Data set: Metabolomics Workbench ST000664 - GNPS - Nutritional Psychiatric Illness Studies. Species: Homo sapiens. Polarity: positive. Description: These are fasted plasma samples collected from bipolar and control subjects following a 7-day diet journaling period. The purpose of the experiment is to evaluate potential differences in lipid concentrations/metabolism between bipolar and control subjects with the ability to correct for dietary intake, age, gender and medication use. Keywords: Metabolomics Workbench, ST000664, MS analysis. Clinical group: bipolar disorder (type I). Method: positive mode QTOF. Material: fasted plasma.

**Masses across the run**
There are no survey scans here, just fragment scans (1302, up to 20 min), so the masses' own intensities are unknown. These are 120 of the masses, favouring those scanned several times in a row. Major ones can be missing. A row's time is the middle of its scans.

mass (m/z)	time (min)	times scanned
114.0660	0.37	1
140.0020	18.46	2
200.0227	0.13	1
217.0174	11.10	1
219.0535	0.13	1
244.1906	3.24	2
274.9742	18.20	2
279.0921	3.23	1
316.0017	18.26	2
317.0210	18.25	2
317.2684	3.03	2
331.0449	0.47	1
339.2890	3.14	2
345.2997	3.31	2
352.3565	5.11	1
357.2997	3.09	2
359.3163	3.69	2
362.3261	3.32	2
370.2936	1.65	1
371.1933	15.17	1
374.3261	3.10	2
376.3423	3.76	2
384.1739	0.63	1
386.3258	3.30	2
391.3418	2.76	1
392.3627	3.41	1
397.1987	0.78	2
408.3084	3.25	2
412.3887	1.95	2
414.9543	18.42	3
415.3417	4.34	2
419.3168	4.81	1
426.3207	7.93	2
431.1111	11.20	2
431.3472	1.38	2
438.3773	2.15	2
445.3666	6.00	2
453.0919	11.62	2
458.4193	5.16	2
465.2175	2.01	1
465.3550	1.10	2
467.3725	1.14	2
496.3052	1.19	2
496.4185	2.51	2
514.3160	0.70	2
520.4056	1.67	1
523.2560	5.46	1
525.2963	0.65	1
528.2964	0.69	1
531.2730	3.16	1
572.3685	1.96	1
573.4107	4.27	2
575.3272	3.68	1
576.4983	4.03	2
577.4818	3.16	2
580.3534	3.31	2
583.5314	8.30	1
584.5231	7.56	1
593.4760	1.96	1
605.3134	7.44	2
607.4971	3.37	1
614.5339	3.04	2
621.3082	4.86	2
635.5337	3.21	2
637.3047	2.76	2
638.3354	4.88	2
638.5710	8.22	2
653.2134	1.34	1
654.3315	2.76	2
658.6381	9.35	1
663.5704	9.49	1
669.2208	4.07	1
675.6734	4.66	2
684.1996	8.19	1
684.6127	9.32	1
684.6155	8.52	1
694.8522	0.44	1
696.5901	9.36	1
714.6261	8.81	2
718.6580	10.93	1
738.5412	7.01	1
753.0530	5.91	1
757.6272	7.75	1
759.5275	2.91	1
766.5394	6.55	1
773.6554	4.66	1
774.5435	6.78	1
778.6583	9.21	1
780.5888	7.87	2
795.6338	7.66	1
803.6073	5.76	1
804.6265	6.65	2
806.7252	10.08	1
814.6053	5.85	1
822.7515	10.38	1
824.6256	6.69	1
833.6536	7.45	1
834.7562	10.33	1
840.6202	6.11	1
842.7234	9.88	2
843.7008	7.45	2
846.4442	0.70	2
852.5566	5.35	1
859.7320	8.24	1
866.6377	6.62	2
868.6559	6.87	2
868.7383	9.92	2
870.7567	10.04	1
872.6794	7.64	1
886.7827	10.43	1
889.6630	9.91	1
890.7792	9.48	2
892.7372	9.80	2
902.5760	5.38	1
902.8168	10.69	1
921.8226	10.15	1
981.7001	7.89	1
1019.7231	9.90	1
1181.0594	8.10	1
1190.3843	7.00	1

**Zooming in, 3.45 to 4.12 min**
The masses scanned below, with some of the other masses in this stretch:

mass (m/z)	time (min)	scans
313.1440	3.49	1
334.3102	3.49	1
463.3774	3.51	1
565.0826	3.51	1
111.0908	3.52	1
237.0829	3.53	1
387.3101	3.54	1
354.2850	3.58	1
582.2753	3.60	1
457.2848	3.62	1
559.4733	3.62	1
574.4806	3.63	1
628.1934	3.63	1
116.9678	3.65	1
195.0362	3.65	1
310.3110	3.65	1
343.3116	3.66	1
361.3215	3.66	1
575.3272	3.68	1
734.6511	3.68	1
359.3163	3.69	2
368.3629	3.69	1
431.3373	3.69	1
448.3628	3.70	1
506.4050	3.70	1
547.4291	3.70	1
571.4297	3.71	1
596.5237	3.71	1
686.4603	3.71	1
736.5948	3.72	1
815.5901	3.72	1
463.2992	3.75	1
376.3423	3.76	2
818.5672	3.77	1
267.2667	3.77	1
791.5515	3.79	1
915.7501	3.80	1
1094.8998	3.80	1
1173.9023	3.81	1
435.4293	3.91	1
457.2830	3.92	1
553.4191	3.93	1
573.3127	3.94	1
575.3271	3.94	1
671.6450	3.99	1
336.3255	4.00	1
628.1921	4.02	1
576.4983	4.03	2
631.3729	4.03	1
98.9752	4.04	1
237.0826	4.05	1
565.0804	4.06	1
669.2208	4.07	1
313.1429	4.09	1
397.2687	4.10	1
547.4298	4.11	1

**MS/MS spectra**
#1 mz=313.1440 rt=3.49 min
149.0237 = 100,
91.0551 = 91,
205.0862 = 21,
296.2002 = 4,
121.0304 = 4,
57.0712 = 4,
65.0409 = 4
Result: [M+H]+ of C19H20O4; probably Benzyl butyl phthalate, CCCCOC(=O)c1ccccc1C(=O)OCc1ccccc1 or a near isomer. Class: Benzene and substituted derivatives.
Possible structures for C19H20O4 [M+H]+ (probability): Benzyl butyl phthalate, CCCCOC(=O)c1ccccc1C(=O)OCc1ccccc1: 45%; something else: 55%
Assigned peaks: m/z 205.0862 C12H13O3+ loss of C7H8O; m/z 149.0237 C8H5O3+ loss of C11H16O; m/z 91.0551 C7H7+; m/z 57.0712 C4H9+

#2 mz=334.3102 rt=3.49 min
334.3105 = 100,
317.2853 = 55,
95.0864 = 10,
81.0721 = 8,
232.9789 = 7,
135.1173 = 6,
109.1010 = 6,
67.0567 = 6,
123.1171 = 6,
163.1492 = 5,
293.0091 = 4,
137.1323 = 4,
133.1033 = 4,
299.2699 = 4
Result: Composition C22H40NO+; not identified further.
Assigned peaks: m/z 334.3105 C22H40NO+ precursor; m/z 317.2853 C22H37O+ loss of NH3; m/z 163.1492 C12H19+ loss of C10H21NO; m/z 137.1323 C10H17+ loss of C12H23NO; m/z 135.1173 C10H15+ loss of C12H25NO; m/z 123.1171 C9H15+; m/z 109.1010 C8H13+; m/z 95.0864 C7H11+

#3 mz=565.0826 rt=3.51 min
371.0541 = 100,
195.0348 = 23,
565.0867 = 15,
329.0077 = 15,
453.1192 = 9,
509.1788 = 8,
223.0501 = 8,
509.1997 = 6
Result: Formula candidates: C16H27N2O16P2+ 0.27.

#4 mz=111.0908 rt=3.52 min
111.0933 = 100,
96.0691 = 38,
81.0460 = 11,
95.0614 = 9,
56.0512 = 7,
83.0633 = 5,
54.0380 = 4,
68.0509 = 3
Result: Composition C6H11N2+; not identified further. Class: Azoles.
Assigned peaks: m/z 95.0614 C5H7N2+ loss of CH4; m/z 81.0460 C4H5N2+ loss of C2H6

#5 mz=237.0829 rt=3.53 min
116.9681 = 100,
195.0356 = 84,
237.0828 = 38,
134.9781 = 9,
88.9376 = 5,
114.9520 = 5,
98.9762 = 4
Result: Reads as inorganic or metal-containing ion.

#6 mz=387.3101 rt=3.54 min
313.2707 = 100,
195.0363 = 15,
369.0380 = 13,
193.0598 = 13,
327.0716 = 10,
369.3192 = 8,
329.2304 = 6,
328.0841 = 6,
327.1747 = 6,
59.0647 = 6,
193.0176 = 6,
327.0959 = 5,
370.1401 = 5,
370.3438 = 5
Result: Ion formula probably C22H43O5+.

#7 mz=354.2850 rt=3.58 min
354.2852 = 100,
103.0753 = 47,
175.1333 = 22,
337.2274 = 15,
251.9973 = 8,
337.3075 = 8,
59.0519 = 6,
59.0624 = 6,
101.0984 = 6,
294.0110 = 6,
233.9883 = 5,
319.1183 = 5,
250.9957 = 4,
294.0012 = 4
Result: Tentatively CCCCOCCOCCOCOCCOCCOCCCC (C17H36O6, [M+NH4]+). This scan alone may not settle the call.
Possible structures for C17H36O6 [M+NH4]+ (probability): CCCCOCCOCCOCOCCOCCOCCCC: 56%; something else: 44%
Assigned peaks: m/z 354.2852 C17H40NO6+ precursor; m/z 175.1333 C9H19O3+; m/z 103.0753 C5H11O2+

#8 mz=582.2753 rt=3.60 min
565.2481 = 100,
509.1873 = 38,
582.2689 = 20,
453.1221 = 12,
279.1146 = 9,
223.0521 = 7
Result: Ion formula probably C29H46NO7P2+.
Assigned peaks: m/z 582.2689 C29H46NO7P2+ precursor; m/z 565.2481 C29H43O7P2+ loss of NH3; m/z 509.1873 C25H35O7P2+ loss of C4H11N; m/z 453.1221 C21H27O7P2+ loss of C8H19N; m/z 223.0521 C11H12O3P+

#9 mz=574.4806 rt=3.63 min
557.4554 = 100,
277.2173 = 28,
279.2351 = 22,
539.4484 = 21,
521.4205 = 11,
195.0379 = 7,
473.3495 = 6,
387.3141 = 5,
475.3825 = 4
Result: Composition C36H64NO4+; not identified further.
Assigned peaks: m/z 557.4554 C36H61O4+ loss of NH3; m/z 539.4484 C36H59O3+ loss of H2O + NH3; m/z 277.2173 C18H29O2+

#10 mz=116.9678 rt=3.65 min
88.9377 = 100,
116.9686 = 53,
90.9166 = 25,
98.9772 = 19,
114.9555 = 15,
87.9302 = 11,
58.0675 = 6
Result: Reads as inorganic or metal-containing ion.

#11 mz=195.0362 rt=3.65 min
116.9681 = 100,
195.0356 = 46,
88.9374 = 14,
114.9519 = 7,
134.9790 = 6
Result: Reads as inorganic or metal-containing ion.

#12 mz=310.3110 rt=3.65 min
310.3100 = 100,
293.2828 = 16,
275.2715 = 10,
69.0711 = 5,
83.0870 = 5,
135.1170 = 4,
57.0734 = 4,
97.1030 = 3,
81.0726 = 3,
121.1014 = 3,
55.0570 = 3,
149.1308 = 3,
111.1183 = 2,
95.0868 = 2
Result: Tentatively the lipid FA 20:1 amide (C20H39NO, [M+H]+).
Assigned peaks: m/z 310.3100 C20H40NO+ precursor; m/z 293.2828 C20H37O+ loss of NH3; m/z 275.2715 C20H35+ loss of H2O + NH3; m/z 135.1170 C10H15+; m/z 121.1014 C9H13+; m/z 95.0868 C7H11+; m/z 83.0870 C6H11+; m/z 69.0711 C5H9+

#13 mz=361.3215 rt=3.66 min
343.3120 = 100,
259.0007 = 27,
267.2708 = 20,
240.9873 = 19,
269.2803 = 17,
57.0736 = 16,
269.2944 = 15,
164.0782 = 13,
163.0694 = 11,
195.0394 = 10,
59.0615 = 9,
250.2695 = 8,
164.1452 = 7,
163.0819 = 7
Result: Ion formula probably C21H43O4+. What was isolated is the M+2 isotope of that ion.

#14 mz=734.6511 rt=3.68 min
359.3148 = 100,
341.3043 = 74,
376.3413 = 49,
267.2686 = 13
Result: Tentatively the lipid MG 18:0 (C21H42O4, [2M+NH4]+). This ion alone may not settle the call.
Assigned peaks: m/z 376.3413 C21H46NO4+; m/z 359.3148 C21H43O4+; m/z 341.3043 C21H41O3+; m/z 267.2686 C18H35O+

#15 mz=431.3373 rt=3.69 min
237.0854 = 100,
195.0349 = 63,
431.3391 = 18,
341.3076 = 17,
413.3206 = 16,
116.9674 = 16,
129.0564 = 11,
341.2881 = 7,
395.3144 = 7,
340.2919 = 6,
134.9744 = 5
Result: Ion formula probably C24H47O6+. Much of the strong signal is not assigned to this ion.

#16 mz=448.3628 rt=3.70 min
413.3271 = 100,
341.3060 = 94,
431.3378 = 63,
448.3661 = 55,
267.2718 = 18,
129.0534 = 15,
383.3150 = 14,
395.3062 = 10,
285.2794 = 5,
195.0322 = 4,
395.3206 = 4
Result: Ion formula probably C24H50NO6+.
Assigned peaks: m/z 448.3661 C24H50NO6+ precursor; m/z 431.3378 C24H47O6+ loss of NH3; m/z 413.3271 C24H45O5+ loss of H2O + NH3; m/z 383.3150 C23H43O4+; m/z 341.3060 C21H41O3+ loss of C3H9NO3; m/z 285.2794 C18H37O2+ loss of C6H13NO4

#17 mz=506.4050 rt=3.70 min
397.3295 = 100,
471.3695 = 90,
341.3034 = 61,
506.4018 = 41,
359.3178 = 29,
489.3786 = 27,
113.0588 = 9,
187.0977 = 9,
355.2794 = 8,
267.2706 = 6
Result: C27H56NO7+; most likely C27H52O7 as [M+NH4]+. No structure assigned. Class: Glycerolipids.
Assigned peaks: m/z 506.4018 C27H56NO7+ precursor; m/z 489.3786 C27H53O7+ loss of NH3; m/z 471.3695 C27H51O6+ loss of H2O + NH3; m/z 397.3295 C24H45O4+; m/z 359.3178 C21H43O4+ loss of C6H13NO3; m/z 341.3034 C21H41O3+ loss of C6H15NO4; m/z 267.2706 C18H35O+; m/z 187.0977 C9H15O4+; m/z 113.0588 C6H9O2+

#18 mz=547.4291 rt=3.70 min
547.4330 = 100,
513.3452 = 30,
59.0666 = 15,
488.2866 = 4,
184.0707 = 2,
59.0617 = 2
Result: Ion formula probably C29H59N2O7+. This ion alone may not settle the call.

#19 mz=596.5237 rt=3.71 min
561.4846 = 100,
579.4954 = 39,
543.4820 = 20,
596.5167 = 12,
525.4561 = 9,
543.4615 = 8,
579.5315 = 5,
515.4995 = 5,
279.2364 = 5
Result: Ion formula probably C36H70NO5+.
Assigned peaks: m/z 579.4954 C36H67O5+ loss of NH3; m/z 561.4846 C36H65O4+ loss of H2O + NH3; m/z 543.4820 C36H63O3+ loss of 2 H2O + NH3

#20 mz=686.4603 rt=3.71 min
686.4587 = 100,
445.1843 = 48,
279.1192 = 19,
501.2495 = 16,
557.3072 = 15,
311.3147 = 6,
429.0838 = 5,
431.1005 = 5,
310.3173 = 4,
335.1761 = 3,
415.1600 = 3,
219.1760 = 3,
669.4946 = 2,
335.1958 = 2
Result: C40H64NO8+; most likely C40H60O8 as [M+NH4]+. No structure assigned.
Possible structures for C40H60O8 [M+NH4]+ (probability): CC(C)(C)c1cc(CCC(=O)OCC2(COC(=O)CCc3cc(C(C)(C)C)c(O)c(C(C)(C)C)c3)COCOC2)cc(C(C)(C)C)c1O (in silico): 17%; something else: 83%
Assigned peaks: m/z 686.4587 C40H64NO8+ precursor; m/z 557.3072 C32H45O8+ loss of C8H19N; m/z 501.2495 C28H37O8+ loss of C12H27N; m/z 445.1843 C24H29O8+; m/z 279.1192 C22H15+; m/z 219.1760 C15H23O+

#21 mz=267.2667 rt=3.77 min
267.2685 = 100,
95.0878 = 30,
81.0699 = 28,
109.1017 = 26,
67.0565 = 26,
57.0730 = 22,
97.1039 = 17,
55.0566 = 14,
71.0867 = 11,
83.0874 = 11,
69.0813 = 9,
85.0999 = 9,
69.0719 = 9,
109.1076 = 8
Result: Composition C18H35O+; not identified further. This scan alone may not settle the call.

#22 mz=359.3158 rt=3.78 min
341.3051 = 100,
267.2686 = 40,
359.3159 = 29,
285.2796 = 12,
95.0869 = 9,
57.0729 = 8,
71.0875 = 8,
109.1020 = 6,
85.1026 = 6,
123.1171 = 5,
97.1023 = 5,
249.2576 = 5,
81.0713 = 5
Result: Appears at about the same time as scan 14, and together they fit one molecule, C21H42O4, as [2M+NH4]+ there and [M+H]+ here. Tentative: MG 18:0 (C21H42O4, [M+H]+). Class: monoacylglycerol.
Assigned peaks: m/z 359.3159 C21H43O4+ precursor; m/z 341.3051 C21H41O3+ loss of H2O; m/z 285.2796 C18H37O2+ loss of C3H6O2; m/z 267.2686 C18H35O+ loss of C3H8O3; m/z 249.2576 C18H33+; m/z 123.1171 C9H15+; m/z 109.1020 C8H13+; m/z 97.1023 C7H13+; m/z 95.0869 C7H11+; m/z 85.1026 C6H13+

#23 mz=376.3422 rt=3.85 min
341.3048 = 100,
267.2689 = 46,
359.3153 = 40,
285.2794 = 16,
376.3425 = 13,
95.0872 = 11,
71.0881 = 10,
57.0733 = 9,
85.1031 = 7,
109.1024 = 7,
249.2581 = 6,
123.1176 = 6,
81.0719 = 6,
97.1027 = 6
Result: Comes out with scan 14, and together they fit one molecule, C21H42O4, as [2M+NH4]+ there and [M+NH4]+ here. So this ion is probably C21H46NO4+.
Assigned peaks: m/z 376.3425 C21H46NO4+ precursor; m/z 359.3153 C21H43O4+ loss of NH3; m/z 341.3048 C21H41O3+ loss of H2O + NH3; m/z 285.2794 C18H37O2+ loss of C3H9NO2; m/z 267.2689 C18H35O+; m/z 249.2581 C18H33+; m/z 123.1176 C9H15+; m/z 109.1024 C8H13+

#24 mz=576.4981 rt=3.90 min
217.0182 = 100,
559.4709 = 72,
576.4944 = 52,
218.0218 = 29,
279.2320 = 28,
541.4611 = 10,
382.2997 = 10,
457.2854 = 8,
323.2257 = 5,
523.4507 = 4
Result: Composition C36H66NO4+; not identified further. This scan alone may not settle the call.

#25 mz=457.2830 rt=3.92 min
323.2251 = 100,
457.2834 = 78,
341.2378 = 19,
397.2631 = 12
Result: Formula candidates: C30H37N2O2+ 0.22. Losses from the precursor: C2H4O2 to 397.2631.

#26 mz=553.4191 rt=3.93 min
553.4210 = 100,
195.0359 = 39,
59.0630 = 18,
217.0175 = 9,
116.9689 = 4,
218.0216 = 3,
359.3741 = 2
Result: Ion formula probably C31H57N2O6+. This ion alone may not settle the call.

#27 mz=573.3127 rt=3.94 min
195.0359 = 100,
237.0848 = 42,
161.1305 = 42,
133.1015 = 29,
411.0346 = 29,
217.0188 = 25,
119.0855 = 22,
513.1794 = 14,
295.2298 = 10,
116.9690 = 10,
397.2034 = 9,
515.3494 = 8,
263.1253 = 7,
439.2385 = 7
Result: Fragments with one fitting formula: 133.1015 C10H13+, 119.0855 C9H11+.

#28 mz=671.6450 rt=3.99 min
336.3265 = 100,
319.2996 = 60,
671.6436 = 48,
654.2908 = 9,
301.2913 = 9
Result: Composition C44H83N2O2+; not identified further.
Assigned peaks: m/z 671.6436 C44H83N2O2+ precursor; m/z 336.3265 C22H42NO+; m/z 319.2996 C22H39O+; m/z 301.2913 C22H37+

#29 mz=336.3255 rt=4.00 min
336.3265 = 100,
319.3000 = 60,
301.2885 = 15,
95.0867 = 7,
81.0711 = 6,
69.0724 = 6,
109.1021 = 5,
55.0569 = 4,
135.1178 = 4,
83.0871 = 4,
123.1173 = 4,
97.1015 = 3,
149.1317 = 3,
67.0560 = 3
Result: Composition C22H42NO+; not identified further.
Assigned peaks: m/z 336.3265 C22H42NO+ precursor; m/z 319.3000 C22H39O+ loss of NH3; m/z 301.2885 C22H37+ loss of H2O + NH3; m/z 149.1317 C11H17+ loss of C11H25NO; m/z 135.1178 C10H15+; m/z 123.1173 C9H15+; m/z 109.1021 C8H13+; m/z 97.1015 C7H13+; m/z 95.0867 C7H11+; m/z 81.0711 C6H9+

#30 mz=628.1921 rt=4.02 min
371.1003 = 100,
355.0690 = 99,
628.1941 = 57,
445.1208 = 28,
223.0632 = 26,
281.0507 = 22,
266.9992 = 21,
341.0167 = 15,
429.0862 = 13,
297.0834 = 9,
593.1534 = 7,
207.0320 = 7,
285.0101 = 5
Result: No confident match or formula.

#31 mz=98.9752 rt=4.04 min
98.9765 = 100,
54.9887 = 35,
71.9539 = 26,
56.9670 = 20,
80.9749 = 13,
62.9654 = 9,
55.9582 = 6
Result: Reads as inorganic or metal-containing ion.

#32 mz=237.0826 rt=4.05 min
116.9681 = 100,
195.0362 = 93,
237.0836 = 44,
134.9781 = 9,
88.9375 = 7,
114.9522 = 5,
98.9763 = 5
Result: Reads as inorganic or metal-containing ion.

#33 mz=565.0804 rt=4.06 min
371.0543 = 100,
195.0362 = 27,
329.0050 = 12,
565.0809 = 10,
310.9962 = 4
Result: Formula candidates: C27H22N2O8PS+ 0.09.

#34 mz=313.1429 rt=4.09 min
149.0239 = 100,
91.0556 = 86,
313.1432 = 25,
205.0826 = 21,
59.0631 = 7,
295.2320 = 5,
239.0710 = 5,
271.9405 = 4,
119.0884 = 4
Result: [M+H]+ of C19H20O4; probably Benzyl butyl phthalate, CCCCOC(=O)c1ccccc1C(=O)OCc1ccccc1 or a near isomer. Class: Benzene and substituted derivatives.
Possible structures for C19H20O4 [M+H]+ (probability): Benzyl butyl phthalate, CCCCOC(=O)c1ccccc1C(=O)OCc1ccccc1: 44%; something else: 56%
Assigned peaks: m/z 313.1432 C19H21O4+ precursor; m/z 239.0710 C15H11O3+ loss of C4H10O; m/z 149.0239 C8H5O3+ loss of C11H16O; m/z 91.0556 C7H7+

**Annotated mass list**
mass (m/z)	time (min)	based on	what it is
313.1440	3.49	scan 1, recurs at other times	likely Benzyl butyl phthalate or an isomer, C19H20O4 [M+H]+, usually a lab contaminant (perhaps background, or a peak's tail)
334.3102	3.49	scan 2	C22H40NO+
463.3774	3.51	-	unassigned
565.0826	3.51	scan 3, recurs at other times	unassigned (perhaps background, or a peak's tail)
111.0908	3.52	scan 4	C6H11N2+
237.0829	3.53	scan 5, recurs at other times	probably an inorganic or metal-containing ion (perhaps background, or a peak's tail)
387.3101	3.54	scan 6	tentatively C22H43O5+
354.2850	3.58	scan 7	tentatively CCCCOCCOCCOCOCCOCCOCCCC, C17H36O6 [M+NH4]+, usually a lab contaminant
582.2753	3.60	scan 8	tentatively C29H46NO7P2+
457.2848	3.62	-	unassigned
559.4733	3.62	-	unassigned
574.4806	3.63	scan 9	C36H64NO4+
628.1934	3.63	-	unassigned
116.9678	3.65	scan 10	probably an inorganic or metal-containing ion
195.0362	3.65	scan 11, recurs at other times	probably an inorganic or metal-containing ion (perhaps background, or a peak's tail)
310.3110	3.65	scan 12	tentatively FA 20:1 amide, C20H39NO [M+H]+, usually a lab contaminant
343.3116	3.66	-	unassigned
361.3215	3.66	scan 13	perhaps an isotope peak of C21H43O4+
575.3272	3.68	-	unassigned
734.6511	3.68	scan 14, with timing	probably [2M+NH4]+ of the molecule that gives 359.3163 (tentatively MG 18:0 or an isomer)
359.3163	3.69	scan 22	tentatively MG 18:0 or an isomer, C21H42O4 [M+H]+
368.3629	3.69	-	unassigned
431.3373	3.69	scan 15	tentatively C24H47O6+ (the spectrum may be mixed)
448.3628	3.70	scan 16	tentatively C24H50NO6+
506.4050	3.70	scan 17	probably C27H52O7 [M+NH4]+
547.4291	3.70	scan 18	tentatively C29H59N2O7+
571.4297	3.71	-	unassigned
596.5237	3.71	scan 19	tentatively C36H70NO5+
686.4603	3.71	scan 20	probably C40H60O8 [M+NH4]+
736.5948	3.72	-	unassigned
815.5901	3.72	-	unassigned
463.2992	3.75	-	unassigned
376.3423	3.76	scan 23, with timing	probably [M+NH4]+ of the molecule that gives 359.3163 (tentatively MG 18:0 or an isomer)
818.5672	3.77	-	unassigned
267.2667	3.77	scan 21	probably C18H35O+
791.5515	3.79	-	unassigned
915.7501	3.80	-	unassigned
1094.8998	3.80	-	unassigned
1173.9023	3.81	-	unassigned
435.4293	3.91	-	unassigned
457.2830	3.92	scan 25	unassigned
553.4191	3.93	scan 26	tentatively C31H57N2O6+
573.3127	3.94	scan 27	unassigned
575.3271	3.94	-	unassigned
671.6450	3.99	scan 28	C44H83N2O2+
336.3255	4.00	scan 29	C22H42NO+
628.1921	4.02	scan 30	unassigned
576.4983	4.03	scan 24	probably C36H66NO4+
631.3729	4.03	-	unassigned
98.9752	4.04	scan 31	probably an inorganic or metal-containing ion
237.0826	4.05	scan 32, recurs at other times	probably an inorganic or metal-containing ion (perhaps background, or a peak's tail)
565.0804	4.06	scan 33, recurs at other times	unassigned (perhaps background, or a peak's tail)
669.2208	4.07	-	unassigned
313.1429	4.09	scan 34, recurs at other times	likely Benzyl butyl phthalate or an isomer, C19H20O4 [M+H]+, usually a lab contaminant (perhaps background, or a peak's tail)
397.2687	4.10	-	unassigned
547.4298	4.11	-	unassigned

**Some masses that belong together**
- At 3.69 min, 3 masses probably come from one molecule, tentatively MG 18:0 or an isomer (C21H42O4): 359.3163 [M+H]+, 376.3423 [M+NH4]+ and 734.6511 [2M+NH4]+.